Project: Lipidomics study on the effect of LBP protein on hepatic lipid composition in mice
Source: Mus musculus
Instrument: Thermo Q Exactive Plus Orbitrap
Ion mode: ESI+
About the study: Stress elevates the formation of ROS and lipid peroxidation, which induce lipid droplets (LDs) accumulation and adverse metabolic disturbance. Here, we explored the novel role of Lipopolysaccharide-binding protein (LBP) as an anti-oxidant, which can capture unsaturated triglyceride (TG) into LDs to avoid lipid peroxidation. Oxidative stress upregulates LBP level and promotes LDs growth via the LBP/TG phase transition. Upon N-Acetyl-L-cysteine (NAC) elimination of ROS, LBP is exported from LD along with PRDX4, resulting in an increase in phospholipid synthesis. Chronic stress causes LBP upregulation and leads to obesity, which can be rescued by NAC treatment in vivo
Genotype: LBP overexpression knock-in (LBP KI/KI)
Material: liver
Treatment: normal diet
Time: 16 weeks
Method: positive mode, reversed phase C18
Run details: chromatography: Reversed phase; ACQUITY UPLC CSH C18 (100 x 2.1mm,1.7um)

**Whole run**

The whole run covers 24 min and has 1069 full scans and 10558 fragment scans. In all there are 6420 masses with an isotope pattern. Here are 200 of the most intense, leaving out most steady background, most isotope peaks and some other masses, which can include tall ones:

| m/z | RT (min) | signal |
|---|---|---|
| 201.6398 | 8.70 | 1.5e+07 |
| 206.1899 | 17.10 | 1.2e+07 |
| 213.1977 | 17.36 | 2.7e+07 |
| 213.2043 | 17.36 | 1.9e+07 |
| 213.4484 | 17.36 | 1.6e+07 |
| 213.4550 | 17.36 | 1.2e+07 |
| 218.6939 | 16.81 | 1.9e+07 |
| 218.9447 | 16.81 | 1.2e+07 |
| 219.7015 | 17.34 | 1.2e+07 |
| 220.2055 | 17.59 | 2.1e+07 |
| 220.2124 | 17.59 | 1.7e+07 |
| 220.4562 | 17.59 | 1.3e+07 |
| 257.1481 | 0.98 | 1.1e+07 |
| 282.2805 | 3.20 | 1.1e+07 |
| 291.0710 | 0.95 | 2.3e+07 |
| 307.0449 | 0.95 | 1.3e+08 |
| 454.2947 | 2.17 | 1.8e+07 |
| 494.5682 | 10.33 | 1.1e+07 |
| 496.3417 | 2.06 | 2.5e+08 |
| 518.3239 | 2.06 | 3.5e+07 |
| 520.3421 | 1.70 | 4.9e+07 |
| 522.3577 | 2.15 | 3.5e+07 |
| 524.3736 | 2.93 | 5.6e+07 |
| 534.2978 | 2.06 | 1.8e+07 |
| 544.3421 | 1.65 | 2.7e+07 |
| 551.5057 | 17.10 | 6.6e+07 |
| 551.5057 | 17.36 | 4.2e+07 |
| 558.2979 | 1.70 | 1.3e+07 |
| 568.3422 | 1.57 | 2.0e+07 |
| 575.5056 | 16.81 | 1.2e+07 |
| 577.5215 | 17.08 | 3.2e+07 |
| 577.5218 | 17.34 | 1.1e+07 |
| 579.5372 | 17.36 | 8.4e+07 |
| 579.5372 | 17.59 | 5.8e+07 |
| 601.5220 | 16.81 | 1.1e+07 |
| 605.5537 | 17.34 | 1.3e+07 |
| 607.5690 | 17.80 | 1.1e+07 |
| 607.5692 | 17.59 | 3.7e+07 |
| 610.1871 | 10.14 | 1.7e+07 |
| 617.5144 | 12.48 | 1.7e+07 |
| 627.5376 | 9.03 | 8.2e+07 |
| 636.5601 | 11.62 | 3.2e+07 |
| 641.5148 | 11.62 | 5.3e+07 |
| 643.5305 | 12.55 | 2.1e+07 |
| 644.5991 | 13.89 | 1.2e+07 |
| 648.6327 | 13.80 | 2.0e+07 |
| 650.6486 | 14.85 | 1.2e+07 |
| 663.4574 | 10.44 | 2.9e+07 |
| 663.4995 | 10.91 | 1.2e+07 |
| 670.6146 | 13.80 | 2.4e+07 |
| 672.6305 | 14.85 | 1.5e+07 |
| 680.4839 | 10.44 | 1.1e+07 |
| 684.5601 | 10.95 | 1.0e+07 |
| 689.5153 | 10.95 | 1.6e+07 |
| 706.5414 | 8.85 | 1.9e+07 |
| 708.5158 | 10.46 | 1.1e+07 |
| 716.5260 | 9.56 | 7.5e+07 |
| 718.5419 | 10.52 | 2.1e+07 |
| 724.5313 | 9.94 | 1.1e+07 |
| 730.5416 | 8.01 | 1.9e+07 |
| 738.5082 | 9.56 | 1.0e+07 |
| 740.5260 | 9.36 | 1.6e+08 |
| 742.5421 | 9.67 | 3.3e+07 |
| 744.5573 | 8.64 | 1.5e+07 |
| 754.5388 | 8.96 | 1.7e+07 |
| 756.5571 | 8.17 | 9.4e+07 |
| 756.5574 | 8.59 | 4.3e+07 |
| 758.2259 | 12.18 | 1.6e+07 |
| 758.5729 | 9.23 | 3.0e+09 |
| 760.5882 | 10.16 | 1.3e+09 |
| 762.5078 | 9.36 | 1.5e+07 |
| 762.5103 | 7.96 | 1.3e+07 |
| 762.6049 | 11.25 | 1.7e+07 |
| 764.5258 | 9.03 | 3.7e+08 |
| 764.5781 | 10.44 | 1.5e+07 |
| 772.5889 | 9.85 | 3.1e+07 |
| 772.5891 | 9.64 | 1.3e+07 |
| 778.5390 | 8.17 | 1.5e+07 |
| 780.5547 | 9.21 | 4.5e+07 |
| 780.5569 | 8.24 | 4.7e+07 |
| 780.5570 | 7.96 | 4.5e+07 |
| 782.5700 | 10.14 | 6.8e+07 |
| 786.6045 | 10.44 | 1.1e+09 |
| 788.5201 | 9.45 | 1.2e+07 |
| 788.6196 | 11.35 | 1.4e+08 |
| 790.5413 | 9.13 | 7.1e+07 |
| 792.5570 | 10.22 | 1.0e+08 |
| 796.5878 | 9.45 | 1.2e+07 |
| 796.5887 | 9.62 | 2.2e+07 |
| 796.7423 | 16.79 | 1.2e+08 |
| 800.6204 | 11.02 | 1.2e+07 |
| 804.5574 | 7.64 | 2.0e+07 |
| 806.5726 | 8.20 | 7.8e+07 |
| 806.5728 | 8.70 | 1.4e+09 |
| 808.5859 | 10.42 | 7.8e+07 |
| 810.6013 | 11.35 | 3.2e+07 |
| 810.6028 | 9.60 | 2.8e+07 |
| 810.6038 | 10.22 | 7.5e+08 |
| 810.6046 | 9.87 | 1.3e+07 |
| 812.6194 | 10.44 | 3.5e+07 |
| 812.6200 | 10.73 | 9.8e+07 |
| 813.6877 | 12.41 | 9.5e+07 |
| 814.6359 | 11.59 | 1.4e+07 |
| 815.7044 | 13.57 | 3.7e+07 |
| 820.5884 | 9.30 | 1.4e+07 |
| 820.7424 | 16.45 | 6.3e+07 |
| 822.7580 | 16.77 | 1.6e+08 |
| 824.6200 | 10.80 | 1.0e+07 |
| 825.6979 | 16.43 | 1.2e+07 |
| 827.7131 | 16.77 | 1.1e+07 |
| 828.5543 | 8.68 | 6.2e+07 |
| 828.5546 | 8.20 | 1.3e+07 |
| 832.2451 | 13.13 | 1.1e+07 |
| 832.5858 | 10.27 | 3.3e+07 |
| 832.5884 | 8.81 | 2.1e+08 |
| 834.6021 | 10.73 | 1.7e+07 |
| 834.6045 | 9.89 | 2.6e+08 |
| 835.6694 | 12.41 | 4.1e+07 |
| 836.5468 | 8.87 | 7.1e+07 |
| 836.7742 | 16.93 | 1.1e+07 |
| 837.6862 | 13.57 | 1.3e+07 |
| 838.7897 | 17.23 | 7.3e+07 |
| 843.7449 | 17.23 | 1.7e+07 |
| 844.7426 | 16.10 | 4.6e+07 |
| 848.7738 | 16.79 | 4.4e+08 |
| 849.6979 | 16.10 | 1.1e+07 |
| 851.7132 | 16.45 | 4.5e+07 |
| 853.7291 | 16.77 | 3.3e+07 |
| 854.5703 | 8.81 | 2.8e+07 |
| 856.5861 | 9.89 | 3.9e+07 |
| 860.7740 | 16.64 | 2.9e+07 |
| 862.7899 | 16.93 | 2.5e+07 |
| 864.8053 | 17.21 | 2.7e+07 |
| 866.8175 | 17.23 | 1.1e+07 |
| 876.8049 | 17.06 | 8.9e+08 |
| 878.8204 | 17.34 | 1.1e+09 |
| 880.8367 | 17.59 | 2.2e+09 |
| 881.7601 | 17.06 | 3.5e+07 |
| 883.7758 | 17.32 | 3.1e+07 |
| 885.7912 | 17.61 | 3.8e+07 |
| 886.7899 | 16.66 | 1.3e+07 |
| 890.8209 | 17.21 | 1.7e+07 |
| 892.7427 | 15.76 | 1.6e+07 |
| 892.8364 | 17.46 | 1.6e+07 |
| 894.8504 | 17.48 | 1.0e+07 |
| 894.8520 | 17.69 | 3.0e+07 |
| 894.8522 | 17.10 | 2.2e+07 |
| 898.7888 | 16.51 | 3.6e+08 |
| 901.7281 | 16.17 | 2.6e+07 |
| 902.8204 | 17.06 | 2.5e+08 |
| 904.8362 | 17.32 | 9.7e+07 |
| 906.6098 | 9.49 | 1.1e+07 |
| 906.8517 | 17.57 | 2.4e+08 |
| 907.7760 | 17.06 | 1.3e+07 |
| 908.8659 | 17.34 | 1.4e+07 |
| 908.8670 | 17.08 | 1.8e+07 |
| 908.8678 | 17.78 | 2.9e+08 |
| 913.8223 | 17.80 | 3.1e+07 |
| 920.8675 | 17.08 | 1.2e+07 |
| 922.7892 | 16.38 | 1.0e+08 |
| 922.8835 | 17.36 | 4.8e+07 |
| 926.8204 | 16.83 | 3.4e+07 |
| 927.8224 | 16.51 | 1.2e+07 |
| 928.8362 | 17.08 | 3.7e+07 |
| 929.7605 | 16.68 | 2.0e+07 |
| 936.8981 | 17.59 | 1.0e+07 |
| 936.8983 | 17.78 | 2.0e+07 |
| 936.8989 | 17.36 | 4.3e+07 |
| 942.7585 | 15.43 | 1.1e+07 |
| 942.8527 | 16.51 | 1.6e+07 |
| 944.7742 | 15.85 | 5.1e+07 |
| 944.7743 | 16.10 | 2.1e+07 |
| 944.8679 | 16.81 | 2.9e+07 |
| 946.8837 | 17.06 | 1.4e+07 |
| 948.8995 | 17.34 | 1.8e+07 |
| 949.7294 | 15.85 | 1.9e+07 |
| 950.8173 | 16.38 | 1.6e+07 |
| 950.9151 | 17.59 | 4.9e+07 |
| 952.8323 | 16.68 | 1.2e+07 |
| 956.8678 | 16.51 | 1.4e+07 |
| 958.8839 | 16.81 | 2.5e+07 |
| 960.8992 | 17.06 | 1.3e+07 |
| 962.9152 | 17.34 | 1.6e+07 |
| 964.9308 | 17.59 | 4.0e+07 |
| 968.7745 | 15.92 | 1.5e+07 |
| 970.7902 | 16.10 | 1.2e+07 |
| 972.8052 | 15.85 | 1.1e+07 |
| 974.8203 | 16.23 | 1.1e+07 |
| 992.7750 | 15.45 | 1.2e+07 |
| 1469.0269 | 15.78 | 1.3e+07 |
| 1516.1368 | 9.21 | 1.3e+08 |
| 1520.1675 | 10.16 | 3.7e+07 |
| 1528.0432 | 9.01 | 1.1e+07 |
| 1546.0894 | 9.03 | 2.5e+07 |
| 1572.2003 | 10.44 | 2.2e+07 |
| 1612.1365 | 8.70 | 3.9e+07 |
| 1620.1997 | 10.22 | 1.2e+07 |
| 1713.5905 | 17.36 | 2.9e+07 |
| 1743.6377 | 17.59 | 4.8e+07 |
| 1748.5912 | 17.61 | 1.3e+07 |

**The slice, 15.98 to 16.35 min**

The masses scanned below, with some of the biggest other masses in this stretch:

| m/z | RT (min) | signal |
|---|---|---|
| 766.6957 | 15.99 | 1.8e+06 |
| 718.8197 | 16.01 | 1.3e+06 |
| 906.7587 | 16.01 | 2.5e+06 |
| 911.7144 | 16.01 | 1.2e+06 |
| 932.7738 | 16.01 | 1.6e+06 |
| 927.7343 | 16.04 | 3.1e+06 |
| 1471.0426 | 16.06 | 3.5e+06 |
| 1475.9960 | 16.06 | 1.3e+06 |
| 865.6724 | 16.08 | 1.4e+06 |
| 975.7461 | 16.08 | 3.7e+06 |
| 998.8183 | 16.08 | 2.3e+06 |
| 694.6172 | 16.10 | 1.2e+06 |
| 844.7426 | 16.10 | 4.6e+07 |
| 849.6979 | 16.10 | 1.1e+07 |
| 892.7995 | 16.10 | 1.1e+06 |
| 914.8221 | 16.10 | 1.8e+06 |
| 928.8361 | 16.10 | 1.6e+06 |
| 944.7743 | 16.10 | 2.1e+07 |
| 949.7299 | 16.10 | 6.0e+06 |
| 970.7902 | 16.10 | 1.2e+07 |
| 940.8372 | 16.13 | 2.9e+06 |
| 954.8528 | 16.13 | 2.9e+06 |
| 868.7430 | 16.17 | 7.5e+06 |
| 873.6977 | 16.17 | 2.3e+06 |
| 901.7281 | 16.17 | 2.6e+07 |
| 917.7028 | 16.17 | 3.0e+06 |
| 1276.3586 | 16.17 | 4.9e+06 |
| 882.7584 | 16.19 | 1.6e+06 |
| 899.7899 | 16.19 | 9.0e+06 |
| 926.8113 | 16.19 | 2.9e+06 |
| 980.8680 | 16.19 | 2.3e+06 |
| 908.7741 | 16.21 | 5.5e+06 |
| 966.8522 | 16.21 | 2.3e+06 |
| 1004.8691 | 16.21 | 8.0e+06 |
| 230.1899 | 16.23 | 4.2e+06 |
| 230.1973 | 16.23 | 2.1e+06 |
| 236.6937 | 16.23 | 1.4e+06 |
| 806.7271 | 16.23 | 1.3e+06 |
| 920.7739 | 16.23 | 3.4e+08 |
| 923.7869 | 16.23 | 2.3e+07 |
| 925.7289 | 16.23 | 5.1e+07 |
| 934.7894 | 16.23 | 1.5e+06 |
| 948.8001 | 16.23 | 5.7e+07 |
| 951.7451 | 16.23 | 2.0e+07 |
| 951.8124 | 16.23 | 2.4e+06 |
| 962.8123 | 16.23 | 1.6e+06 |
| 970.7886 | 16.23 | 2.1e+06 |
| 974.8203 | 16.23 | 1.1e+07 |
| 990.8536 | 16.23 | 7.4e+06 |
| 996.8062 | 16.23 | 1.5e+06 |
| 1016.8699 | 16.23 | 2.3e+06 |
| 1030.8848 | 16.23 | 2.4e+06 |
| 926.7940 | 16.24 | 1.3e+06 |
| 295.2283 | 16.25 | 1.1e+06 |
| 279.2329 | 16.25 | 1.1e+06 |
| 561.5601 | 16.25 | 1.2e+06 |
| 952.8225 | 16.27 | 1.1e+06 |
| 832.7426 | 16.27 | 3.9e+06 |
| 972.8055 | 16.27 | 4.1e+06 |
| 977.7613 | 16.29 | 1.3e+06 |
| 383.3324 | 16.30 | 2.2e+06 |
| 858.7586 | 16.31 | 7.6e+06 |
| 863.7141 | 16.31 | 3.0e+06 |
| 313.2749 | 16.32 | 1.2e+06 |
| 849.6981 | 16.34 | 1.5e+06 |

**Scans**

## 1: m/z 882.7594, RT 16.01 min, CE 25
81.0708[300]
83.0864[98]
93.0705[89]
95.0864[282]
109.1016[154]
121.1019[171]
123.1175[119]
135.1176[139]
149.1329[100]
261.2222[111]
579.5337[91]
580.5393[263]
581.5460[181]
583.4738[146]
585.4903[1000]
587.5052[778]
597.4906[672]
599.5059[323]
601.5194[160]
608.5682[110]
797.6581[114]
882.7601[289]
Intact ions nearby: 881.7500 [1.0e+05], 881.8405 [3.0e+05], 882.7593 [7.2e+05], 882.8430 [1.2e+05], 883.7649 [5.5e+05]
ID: Lipid: TG 53:6 (C56H96O6, [M+NH4]+). Only the total of carbons and double bonds is known.
Assigned peaks: 81.0708: C6H9+; 83.0864: C6H11+; 93.0705: C7H9+; 95.0864: C7H11+; 109.1016: C8H13+; 121.1019: C9H13+; 123.1175: C9H15+; 135.1176: C10H15+; 149.1329: C11H17+; 597.4906: C39H65O4+; 608.5682: C38H74NO4+; 797.6581: C50H87NO6+•; 882.7601: C56H100NO6+ (precursor)

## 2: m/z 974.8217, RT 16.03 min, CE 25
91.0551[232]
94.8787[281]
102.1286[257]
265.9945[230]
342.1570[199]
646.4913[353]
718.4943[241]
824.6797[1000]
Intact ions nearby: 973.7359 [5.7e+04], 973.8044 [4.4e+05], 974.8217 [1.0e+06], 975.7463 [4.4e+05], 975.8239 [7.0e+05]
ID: Tentative composition C63H108NO6+.

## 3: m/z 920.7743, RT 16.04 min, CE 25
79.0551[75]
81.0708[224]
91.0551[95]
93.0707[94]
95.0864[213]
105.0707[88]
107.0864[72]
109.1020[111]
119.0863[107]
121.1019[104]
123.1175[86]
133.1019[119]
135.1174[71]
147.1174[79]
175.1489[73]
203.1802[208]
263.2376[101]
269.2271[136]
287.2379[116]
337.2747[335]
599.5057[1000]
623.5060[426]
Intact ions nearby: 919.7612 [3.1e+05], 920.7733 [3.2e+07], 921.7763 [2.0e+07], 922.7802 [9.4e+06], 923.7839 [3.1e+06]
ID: [M+NH4]+ of TG 56:8, C59H98O6 (rule-based lipid annotation).
Assigned peaks: 79.0551: C6H7+; 81.0708: C6H9+; 91.0551: C7H7+; 93.0707: C7H9+; 95.0864: C7H11+; 105.0707: C8H9+; 107.0864: C8H11+; 109.1020: C8H13+; 119.0863: C9H11+; 121.1019: C9H13+; 123.1175: C9H15+; 133.1019: C10H13+; 135.1174: C10H15+; 147.1174: C11H15+; 175.1489: C13H19+; 203.1802: C15H23+

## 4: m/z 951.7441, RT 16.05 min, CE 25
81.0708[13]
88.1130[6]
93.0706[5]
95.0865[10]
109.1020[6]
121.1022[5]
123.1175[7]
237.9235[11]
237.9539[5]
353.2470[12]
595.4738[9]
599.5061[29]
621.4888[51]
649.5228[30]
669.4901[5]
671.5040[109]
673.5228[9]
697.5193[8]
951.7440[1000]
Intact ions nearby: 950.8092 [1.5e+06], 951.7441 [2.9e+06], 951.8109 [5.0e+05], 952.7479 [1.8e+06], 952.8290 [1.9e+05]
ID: The ion is C61H100NaO6+. Confidence 0.92. Class: Glycerolipids.
Assigned peaks: 81.0708: C6H9+; 93.0706: C7H9+; 95.0865: C7H11+; 109.1020: C8H13+; 121.1022: C9H13+; 123.1175: C9H15+; 353.2470: C22H34NaO2+; 595.4738: C37H64NaO4+; 599.5061: C37H68NaO4+; 621.4888: C39H66NaO4+; 669.4901: C43H66NaO4+; 951.7440: C61H100NaO6+ (precursor)

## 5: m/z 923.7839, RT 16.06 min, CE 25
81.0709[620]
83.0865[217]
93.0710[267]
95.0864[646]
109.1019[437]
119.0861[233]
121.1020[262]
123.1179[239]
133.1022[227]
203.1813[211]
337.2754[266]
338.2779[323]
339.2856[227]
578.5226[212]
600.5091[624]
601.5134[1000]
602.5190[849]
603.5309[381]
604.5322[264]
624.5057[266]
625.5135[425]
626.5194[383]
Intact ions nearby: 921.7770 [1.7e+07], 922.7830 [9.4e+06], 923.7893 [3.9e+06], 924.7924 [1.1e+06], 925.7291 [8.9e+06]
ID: The ion is C58H103N2O6+. This ion alone may not settle the call. Confidence 0.91.
Assigned peaks: 81.0709: C6H9+; 83.0865: C6H11+; 93.0710: C7H9+; 95.0864: C7H11+; 109.1019: C8H13+; 119.0861: C9H11+; 121.1020: C9H13+; 123.1179: C9H15+; 133.1022: C10H13+; 203.1813: C15H23+; 337.2754: C21H37O3+; 578.5226: C39H66N2O+•; 601.5134: C38H67NO4+•; 602.5190: C38H68NO4+; 603.5309: C41H67N2O+; 624.5057: C40H66NO4+; 625.5135: C40H67NO4+•; 626.5194: C40H68NO4+

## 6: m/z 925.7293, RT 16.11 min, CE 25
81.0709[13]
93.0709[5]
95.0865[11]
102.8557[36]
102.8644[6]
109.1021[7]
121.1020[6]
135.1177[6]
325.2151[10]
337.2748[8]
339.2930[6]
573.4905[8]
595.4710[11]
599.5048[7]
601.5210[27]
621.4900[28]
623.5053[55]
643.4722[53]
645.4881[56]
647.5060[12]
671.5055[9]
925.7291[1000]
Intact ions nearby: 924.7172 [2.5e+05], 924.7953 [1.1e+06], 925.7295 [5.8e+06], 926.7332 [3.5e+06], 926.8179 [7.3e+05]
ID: Elutes with scan 3, and together they fit one molecule, C59H98O6, as [M+NH4]+ there and [M+Na]+ here. So this ion is probably C59H98NaO6+.
Assigned peaks: 81.0709: C6H9+; 93.0709: C7H9+; 95.0865: C7H11+; 109.1021: C8H13+; 121.1020: C9H13+; 135.1177: C10H15+; 337.2748: C19H38NaO3+; 339.2930: C21H39O3+; 599.5048: C37H68NaO4+; 601.5210: C37H70NaO4+; 621.4900: C39H66NaO4+; 623.5053: C39H68NaO4+; 647.5060: C41H68NaO4+; 671.5055: C43H68NaO4+; 925.7291: C59H98NaO6+ (precursor)

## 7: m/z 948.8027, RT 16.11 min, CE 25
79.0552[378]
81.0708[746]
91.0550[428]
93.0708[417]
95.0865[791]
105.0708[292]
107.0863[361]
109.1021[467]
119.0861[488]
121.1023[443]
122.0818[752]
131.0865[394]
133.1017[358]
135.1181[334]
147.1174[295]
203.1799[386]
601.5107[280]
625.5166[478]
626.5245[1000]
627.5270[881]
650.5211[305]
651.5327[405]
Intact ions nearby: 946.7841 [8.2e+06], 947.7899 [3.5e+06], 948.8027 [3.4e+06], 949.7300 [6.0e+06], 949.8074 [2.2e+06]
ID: Tentative composition C61H106NO6+. Confidence 0.80. Class: Glycerolipids.
Assigned peaks: 79.0552: C6H7+; 81.0708: C6H9+; 91.0550: C7H7+; 93.0708: C7H9+; 95.0865: C7H11+; 105.0708: C8H9+; 107.0863: C8H11+; 109.1021: C8H13+; 119.0861: C9H11+; 121.1023: C9H13+; 131.0865: C10H11+; 133.1017: C10H13+; 135.1181: C10H15+; 147.1174: C11H15+; 601.5107: C38H67NO4+•; 627.5270: C40H69NO4+•; 650.5211: C42H68NO4+

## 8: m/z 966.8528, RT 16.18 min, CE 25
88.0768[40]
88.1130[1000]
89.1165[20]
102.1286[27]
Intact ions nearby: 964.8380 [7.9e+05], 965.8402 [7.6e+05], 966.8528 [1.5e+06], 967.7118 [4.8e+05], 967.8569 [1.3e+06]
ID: Tentative composition C62H112NO6+. Confidence 0.81.

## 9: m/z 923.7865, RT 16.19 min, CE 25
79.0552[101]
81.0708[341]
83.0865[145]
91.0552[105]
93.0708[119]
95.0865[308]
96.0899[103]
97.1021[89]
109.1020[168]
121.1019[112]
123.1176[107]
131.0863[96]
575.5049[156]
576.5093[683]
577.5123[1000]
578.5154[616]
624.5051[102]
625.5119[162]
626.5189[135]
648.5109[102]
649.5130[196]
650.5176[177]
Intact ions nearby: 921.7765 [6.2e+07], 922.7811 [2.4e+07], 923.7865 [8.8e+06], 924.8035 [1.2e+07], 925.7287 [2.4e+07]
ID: Tentative composition C58H103N2O6+. This scan alone may not settle the call. Confidence 0.77.
Assigned peaks: 79.0552: C6H7+; 81.0708: C6H9+; 83.0865: C6H11+; 91.0552: C7H7+; 93.0708: C7H9+; 95.0865: C7H11+; 97.1021: C7H13+; 109.1020: C8H13+; 121.1019: C9H13+; 123.1176: C9H15+; 131.0863: C10H11+; 575.5049: C32H67N2O6+; 577.5123: C39H65N2O+; 624.5051: C40H66NO4+; 625.5119: C40H67NO4+•; 626.5189: C40H68NO4+; 648.5109: C38H68N2O6+•; 649.5130: C42H67NO4+•; 650.5176: C42H68NO4+

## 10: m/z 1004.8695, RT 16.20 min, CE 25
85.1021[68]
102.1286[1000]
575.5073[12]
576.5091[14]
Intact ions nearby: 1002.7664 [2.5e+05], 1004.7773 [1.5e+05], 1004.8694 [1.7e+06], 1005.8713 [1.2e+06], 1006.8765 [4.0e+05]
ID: Tentative composition C65H114NO6+. Confidence 0.75.
Assigned peaks: 85.1021: C6H13+; 102.1286: C6H16N+

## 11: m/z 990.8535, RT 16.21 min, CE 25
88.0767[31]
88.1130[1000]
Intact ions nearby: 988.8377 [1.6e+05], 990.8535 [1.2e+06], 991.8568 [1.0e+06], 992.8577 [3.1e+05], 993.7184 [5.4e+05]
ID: Tentative composition C64H112NO6+. Confidence 0.82. Class: Glycerolipids. This scan alone may not settle the call.

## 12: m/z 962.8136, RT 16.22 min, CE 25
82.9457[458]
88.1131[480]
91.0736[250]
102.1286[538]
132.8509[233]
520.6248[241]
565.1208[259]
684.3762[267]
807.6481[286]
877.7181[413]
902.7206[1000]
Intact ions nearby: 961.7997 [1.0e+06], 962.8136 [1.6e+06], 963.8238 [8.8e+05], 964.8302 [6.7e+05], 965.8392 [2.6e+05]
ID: Tentative composition C62H106NO6+. What was isolated is the M+2 isotope of that ion.

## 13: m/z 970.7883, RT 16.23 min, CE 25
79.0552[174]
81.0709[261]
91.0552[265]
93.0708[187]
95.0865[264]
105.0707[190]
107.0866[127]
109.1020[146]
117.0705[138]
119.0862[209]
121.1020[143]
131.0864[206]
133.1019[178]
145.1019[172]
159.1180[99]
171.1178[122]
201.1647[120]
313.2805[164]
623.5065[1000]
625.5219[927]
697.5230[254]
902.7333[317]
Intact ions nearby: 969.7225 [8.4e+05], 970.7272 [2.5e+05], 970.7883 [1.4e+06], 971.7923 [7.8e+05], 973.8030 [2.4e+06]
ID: The ion is C63H104NO6+. Confidence 1.00. Class: Glycerolipids.
Assigned peaks: 79.0552: C6H7+; 81.0709: C6H9+; 91.0552: C7H7+; 93.0708: C7H9+; 95.0865: C7H11+; 105.0707: C8H9+; 107.0866: C8H11+; 109.1020: C8H13+; 117.0705: C9H9+; 119.0862: C9H11+; 121.1020: C9H13+; 131.0864: C10H11+; 133.1019: C10H13+; 145.1019: C11H13+; 159.1180: C12H15+; 171.1178: C13H15+; 201.1647: C15H21+; 623.5065: C41H67O4+; 697.5230: C47H69O4+; 902.7333: C58H96NO6+ loss of C5H8

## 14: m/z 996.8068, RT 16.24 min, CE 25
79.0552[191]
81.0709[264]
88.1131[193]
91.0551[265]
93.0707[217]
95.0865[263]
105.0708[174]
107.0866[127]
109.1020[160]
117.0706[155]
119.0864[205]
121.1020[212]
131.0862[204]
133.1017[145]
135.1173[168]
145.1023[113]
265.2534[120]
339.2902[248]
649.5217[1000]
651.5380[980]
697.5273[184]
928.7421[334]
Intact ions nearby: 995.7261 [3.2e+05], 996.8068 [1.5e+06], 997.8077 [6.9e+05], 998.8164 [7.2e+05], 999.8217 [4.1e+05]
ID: The ion is C65H106NO6+. Confidence 0.99. Class: Glycerolipids.
Assigned peaks: 79.0552: C6H7+; 81.0709: C6H9+; 91.0551: C7H7+; 93.0707: C7H9+; 95.0865: C7H11+; 105.0708: C8H9+; 107.0866: C8H11+; 109.1020: C8H13+; 117.0706: C9H9+; 119.0864: C9H11+; 121.1020: C9H13+; 131.0862: C10H11+; 133.1017: C10H13+; 135.1173: C10H15+; 145.1023: C11H13+; 651.5380: C43H71O4+; 697.5273: C47H69O4+

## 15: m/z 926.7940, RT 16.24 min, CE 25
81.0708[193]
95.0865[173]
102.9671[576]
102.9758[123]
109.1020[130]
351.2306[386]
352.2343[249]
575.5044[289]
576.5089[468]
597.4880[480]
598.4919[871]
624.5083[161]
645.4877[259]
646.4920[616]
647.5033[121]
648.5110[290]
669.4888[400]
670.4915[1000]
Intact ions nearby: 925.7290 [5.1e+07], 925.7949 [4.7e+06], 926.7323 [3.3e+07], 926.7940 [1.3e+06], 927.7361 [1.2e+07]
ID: By mass alone: 109.1020 C8H13+, 95.0865 C7H11+, 81.0708 C6H9+. No confident formula. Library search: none. The spectrum may be mixed.

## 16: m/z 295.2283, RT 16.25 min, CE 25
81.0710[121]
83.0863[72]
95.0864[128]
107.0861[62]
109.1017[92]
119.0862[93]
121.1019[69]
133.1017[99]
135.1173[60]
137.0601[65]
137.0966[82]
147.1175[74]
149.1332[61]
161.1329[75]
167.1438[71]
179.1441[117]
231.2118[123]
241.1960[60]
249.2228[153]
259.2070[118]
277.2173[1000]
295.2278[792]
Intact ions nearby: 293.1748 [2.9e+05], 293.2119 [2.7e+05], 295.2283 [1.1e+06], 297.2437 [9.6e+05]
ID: C18H31O3+; most likely C18H30O3 as [M+H]+. No structure assigned.

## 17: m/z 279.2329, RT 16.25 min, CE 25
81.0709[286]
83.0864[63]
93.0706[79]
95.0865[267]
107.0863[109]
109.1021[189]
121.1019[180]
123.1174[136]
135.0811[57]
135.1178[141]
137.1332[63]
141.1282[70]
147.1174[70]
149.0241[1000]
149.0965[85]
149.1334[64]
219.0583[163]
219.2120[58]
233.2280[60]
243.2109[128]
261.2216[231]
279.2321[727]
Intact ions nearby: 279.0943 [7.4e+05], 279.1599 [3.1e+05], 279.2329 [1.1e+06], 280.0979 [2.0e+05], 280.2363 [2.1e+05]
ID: The ion is C18H31O2+.

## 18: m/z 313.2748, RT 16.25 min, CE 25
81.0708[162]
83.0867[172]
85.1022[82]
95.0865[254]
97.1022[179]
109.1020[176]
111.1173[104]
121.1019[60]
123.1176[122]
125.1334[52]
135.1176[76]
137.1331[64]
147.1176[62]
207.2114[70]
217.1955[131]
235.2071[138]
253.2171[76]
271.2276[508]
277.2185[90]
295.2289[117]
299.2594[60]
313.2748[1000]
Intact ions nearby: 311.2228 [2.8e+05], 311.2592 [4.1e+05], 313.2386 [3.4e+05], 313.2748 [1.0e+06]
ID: The ion is C19H37O3+. May be an in-source fragment. Confidence 0.99.
Assigned peaks: 81.0708: C6H9+; 83.0867: C6H11+; 85.1022: C6H13+; 95.0865: C7H11+; 97.1022: C7H13+; 109.1020: C8H13+; 111.1173: C8H15+; 121.1019: C9H13+; 123.1176: C9H15+; 125.1334: C9H17+; 135.1176: C10H15+; 137.1331: C10H17+; 147.1176: C11H15+; 235.2071: C16H27O+; 313.2748: C19H37O3+ (precursor)

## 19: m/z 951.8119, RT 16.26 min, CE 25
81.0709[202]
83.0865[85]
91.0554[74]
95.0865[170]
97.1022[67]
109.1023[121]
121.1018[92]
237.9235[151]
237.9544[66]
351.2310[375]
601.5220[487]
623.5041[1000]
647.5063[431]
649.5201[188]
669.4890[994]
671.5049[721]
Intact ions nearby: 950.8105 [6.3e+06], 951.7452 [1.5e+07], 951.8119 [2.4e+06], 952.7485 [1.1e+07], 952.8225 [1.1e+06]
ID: By mass alone: 121.1018 C9H13+, 109.1023 C8H13+, 97.1022 C7H13+, 95.0865 C7H11+, 91.0554 C7H7+, 83.0865 C6H11+, 81.0709 C6H9+. No confident formula. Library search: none. The spectrum may be mixed.

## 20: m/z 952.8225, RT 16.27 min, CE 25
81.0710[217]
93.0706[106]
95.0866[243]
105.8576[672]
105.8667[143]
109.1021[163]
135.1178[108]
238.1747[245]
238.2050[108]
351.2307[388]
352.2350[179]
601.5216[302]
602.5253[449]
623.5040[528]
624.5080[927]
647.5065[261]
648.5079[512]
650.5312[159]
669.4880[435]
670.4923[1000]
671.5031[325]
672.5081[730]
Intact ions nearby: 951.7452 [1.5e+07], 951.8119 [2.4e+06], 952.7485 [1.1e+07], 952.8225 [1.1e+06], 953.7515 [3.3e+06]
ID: By mass alone: 135.1178 C10H15+, 109.1021 C8H13+, 95.0866 C7H11+, 93.0706 C7H9+, 81.0710 C6H9+. No confident formula. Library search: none. The spectrum may be mixed.

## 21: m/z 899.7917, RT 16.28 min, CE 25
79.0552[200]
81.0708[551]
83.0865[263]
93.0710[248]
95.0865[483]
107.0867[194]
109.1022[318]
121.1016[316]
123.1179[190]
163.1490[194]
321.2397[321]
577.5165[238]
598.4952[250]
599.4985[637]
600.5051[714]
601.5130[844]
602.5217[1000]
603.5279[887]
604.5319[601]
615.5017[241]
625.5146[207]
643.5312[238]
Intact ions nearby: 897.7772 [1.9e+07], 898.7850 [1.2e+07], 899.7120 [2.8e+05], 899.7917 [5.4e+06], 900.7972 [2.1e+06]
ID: The ion is C57H104NO6+. Confidence 0.98. Class: Glycerolipids. What was isolated is the M+1 isotope of that ion.

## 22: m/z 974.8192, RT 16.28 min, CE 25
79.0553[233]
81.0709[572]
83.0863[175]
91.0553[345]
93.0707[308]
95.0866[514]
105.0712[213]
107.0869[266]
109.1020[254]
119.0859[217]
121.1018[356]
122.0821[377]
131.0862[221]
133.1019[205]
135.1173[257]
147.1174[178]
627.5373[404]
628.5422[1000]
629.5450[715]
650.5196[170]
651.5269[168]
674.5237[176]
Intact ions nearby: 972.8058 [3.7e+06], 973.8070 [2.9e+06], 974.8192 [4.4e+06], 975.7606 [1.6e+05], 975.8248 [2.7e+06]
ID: The ion is C63H108NO6+. Confidence 0.92. Class: Glycerolipids.
Assigned peaks: 79.0553: C6H7+; 81.0709: C6H9+; 83.0863: C6H11+; 91.0553: C7H7+; 93.0707: C7H9+; 95.0866: C7H11+; 105.0712: C8H9+; 107.0869: C8H11+; 109.1020: C8H13+; 119.0859: C9H11+; 121.1018: C9H13+; 131.0862: C10H11+; 133.1019: C10H13+; 135.1173: C10H15+; 147.1174: C11H15+; 629.5450: C40H71NO4+•; 650.5196: C42H68NO4+; 651.5269: C42H69NO4+•

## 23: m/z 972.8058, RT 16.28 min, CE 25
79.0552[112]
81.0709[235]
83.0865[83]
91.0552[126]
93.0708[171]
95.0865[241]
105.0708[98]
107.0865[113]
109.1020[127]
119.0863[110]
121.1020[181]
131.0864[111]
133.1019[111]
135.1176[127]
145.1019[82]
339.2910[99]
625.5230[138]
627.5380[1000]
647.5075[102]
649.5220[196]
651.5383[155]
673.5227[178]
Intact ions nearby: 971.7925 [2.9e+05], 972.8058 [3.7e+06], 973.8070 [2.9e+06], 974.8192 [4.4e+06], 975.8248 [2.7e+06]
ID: Lipid: TG 60:10 (C63H102O6, [M+NH4]+). Sum composition; the individual chains are not resolved.
Assigned peaks: 79.0552: C6H7+; 81.0709: C6H9+; 83.0865: C6H11+; 91.0552: C7H7+; 93.0708: C7H9+; 95.0865: C7H11+; 105.0708: C8H9+; 107.0865: C8H11+; 109.1020: C8H13+; 119.0863: C9H11+; 121.1020: C9H13+; 131.0864: C10H11+; 133.1019: C10H13+; 135.1176: C10H15+; 145.1019: C11H13+; 625.5230: C41H69O4+; 627.5380: C41H71O4+; 647.5075: C43H67O4+; 651.5383: C43H71O4+; 673.5227: C45H69O4+

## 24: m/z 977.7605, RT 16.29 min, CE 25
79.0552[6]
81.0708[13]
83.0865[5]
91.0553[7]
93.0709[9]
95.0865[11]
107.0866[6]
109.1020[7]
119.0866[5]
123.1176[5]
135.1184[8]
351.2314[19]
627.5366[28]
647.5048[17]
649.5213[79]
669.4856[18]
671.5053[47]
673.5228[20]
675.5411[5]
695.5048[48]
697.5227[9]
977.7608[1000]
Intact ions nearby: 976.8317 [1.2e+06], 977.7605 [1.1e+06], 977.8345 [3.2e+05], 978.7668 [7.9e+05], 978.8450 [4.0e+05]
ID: Elutes with scan 23, and the two masses fit one molecule, C63H102O6, as [M+NH4]+ there and [M+Na]+ here. The ion is then C63H102NaO6+.
Assigned peaks: 79.0552: C6H7+; 81.0708: C6H9+; 83.0865: C6H11+; 91.0553: C7H7+; 93.0709: C7H9+; 95.0865: C7H11+; 107.0866: C8H11+; 109.1020: C8H13+; 119.0866: C9H11+; 123.1176: C9H15+; 135.1184: C10H15+; 351.2314: C22H32NaO2+; 627.5366: C39H72NaO4+; 647.5048: C41H68NaO4+; 649.5213: C41H70NaO4+; 671.5053: C43H68NaO4+; 675.5411: C45H71O4+; 695.5048: C45H68NaO4+; 977.7608: C63H102NaO6+ (precursor)

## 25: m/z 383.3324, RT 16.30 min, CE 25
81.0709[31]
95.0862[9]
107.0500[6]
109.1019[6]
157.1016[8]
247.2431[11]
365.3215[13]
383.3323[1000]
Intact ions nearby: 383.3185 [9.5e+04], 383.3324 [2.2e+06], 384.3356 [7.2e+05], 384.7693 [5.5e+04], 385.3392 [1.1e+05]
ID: [M+H]+ of C27H42O; best candidate, uncertain: 3,5-cholestadien-7-one, CC(C)CCCC(C)C1CCC2C3C(=O)C=C4C=CCCC4(C)C3CCC12C. Confidence 0.51. Class: Steroids and steroid derivatives.
Possible structures (probability): 3,5-cholestadien-7-one, CC(C)CCCC(C)C1CCC2C3C(=O)C=C4C=CCCC4(C)C3CCC12C as [M+H]+ (51%); CC(C)CCCC(C)C1CCC2C3=CC=C4CC(=O)CCC4(C)C3CCC21C as [M+H]+ (13%); 7-Oxocholesterol, CC(C)CCCC(C)C1CCC2C3C(=O)C=C4CC(O)CCC4(C)C3CCC12C as [M+H-H2O]+ (4%); CC(C)CCCC(C)C1CCC2C3C(C=O)=C4C=CCCC4(C)C3CCC12C as [M+H]+ (4%); none of these (28%)
Assigned peaks: 81.0709: C6H9+; 95.0862: C7H11+; 107.0500: C7H7O+; 109.1019: C8H13+; 157.1016: C12H13+; 383.3323: C27H43O+ (precursor)

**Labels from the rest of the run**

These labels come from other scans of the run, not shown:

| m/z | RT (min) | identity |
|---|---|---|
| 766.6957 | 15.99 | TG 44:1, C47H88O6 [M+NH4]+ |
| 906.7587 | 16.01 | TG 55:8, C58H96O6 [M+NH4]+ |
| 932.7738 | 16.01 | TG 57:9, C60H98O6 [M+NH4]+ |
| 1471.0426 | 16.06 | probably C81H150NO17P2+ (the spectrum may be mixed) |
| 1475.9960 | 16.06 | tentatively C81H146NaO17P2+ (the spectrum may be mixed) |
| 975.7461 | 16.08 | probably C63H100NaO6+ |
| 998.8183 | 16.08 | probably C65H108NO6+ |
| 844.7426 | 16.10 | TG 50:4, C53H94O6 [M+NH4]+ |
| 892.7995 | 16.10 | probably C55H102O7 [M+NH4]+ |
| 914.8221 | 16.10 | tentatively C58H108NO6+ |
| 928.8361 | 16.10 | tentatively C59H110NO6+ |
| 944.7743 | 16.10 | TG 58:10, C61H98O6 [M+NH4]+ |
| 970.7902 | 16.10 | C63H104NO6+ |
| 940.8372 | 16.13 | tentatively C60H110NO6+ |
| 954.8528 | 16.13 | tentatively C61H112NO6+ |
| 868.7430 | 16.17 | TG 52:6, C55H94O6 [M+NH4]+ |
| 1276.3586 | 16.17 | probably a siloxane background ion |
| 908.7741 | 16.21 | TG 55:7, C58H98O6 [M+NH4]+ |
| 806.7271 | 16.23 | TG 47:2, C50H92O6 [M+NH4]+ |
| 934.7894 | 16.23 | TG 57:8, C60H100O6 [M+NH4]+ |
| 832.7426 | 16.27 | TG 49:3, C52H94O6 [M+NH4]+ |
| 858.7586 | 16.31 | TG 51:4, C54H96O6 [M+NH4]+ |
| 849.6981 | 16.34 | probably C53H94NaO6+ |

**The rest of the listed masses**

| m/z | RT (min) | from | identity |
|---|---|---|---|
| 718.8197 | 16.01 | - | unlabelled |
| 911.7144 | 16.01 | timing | probably [M+Na]+ of the molecule that gives 906.7587 (TG 55:8) |
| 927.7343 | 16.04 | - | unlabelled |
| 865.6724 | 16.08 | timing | probably [M+K]+ of the molecule that gives 844.7426 (TG 50:4) |
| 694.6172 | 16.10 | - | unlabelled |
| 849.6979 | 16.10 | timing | probably [M+Na]+ of the molecule that gives 844.7426 (TG 50:4) |
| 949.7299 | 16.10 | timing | probably [M+Na]+ of the molecule that gives 944.7743 (TG 58:10) |
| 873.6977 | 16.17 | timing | probably [M+Na]+ of the molecule that gives 868.7430 (TG 52:6) |
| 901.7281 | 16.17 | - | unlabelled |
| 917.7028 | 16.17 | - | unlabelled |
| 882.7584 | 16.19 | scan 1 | TG 53:6, C56H96O6 [M+NH4]+ |
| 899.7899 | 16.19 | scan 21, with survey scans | probably an isotope peak of 896.7730 |
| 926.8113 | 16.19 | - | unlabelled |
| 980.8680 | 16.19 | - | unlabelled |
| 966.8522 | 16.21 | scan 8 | tentatively C62H112NO6+ |
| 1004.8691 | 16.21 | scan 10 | tentatively C65H114NO6+ |
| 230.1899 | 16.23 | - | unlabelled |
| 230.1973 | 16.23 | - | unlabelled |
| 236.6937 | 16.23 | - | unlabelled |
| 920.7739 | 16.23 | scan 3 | TG 56:8, C59H98O6 [M+NH4]+ |
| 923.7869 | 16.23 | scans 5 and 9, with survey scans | probably an isotope peak of 920.7739, and not the ion that its scan alone suggests |
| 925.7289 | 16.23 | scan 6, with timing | probably [M+Na]+ of the molecule that gives 920.7739 (TG 56:8) |
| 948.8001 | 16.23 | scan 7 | tentatively C61H106NO6+ |
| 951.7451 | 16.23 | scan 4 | C61H100NaO6+ |
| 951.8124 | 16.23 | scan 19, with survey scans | probably an isotope peak of 946.7892 |
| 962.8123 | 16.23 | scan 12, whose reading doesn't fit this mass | unlabelled |
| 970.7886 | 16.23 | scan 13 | C63H104NO6+ |
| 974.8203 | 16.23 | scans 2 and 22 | tentatively C63H108NO6+ |
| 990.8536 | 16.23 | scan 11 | tentatively C64H112NO6+ |
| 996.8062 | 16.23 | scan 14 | C65H106NO6+ |
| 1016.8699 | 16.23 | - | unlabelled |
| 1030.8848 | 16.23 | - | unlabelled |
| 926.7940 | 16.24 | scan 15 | unlabelled |
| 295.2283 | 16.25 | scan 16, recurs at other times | probably C18H30O3 [M+H]+ (perhaps background, or a peak's tail) |
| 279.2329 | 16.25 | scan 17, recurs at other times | probably C18H31O2+ (perhaps background, or a peak's tail) |
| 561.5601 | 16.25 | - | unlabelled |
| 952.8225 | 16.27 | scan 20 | unlabelled |
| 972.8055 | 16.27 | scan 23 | TG 60:10, C63H102O6 [M+NH4]+ |
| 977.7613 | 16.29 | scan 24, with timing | probably [M+Na]+ of the molecule that gives 972.8055 (TG 60:10) |
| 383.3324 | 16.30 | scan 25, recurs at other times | tentatively 3,5-cholestadien-7-one, C27H42O [M+H]+ (perhaps background, or a peak's tail) |
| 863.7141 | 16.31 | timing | probably [M+Na]+ of the molecule that gives 858.7586 (TG 51:4) |
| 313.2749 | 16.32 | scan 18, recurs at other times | C19H37O3+ (perhaps background, or a peak's tail) |

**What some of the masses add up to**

- At 16.01 min, 2 masses probably come from one molecule, TG 55:8 (C58H96O6): 906.7587 [M+NH4]+ and 911.7144 [M+Na]+.
- At 16.10 min, 3 masses probably come from one molecule, TG 50:4 (C53H94O6): 844.7426 [M+NH4]+, 849.6979 [M+Na]+ and 865.6724 [M+K]+.
- At 16.10 min, 2 masses probably come from one molecule, TG 58:10 (C61H98O6): 944.7743 [M+NH4]+ and 949.7299 [M+Na]+.
- At 16.17 min, 2 masses probably come from one molecule, TG 52:6 (C55H94O6): 868.7430 [M+NH4]+ and 873.6977 [M+Na]+.
- At 16.23 min, 2 masses probably come from one molecule, TG 56:8 (C59H98O6): 920.7739 [M+NH4]+ and 925.7289 [M+Na]+.
- At 16.27 min, 2 masses probably come from one molecule, TG 60:10 (C63H102O6): 972.8055 [M+NH4]+ and 977.7613 [M+Na]+.
- At 16.31 min, 2 masses probably come from one molecule, TG 51:4 (C54H96O6): 858.7586 [M+NH4]+ and 863.7141 [M+Na]+.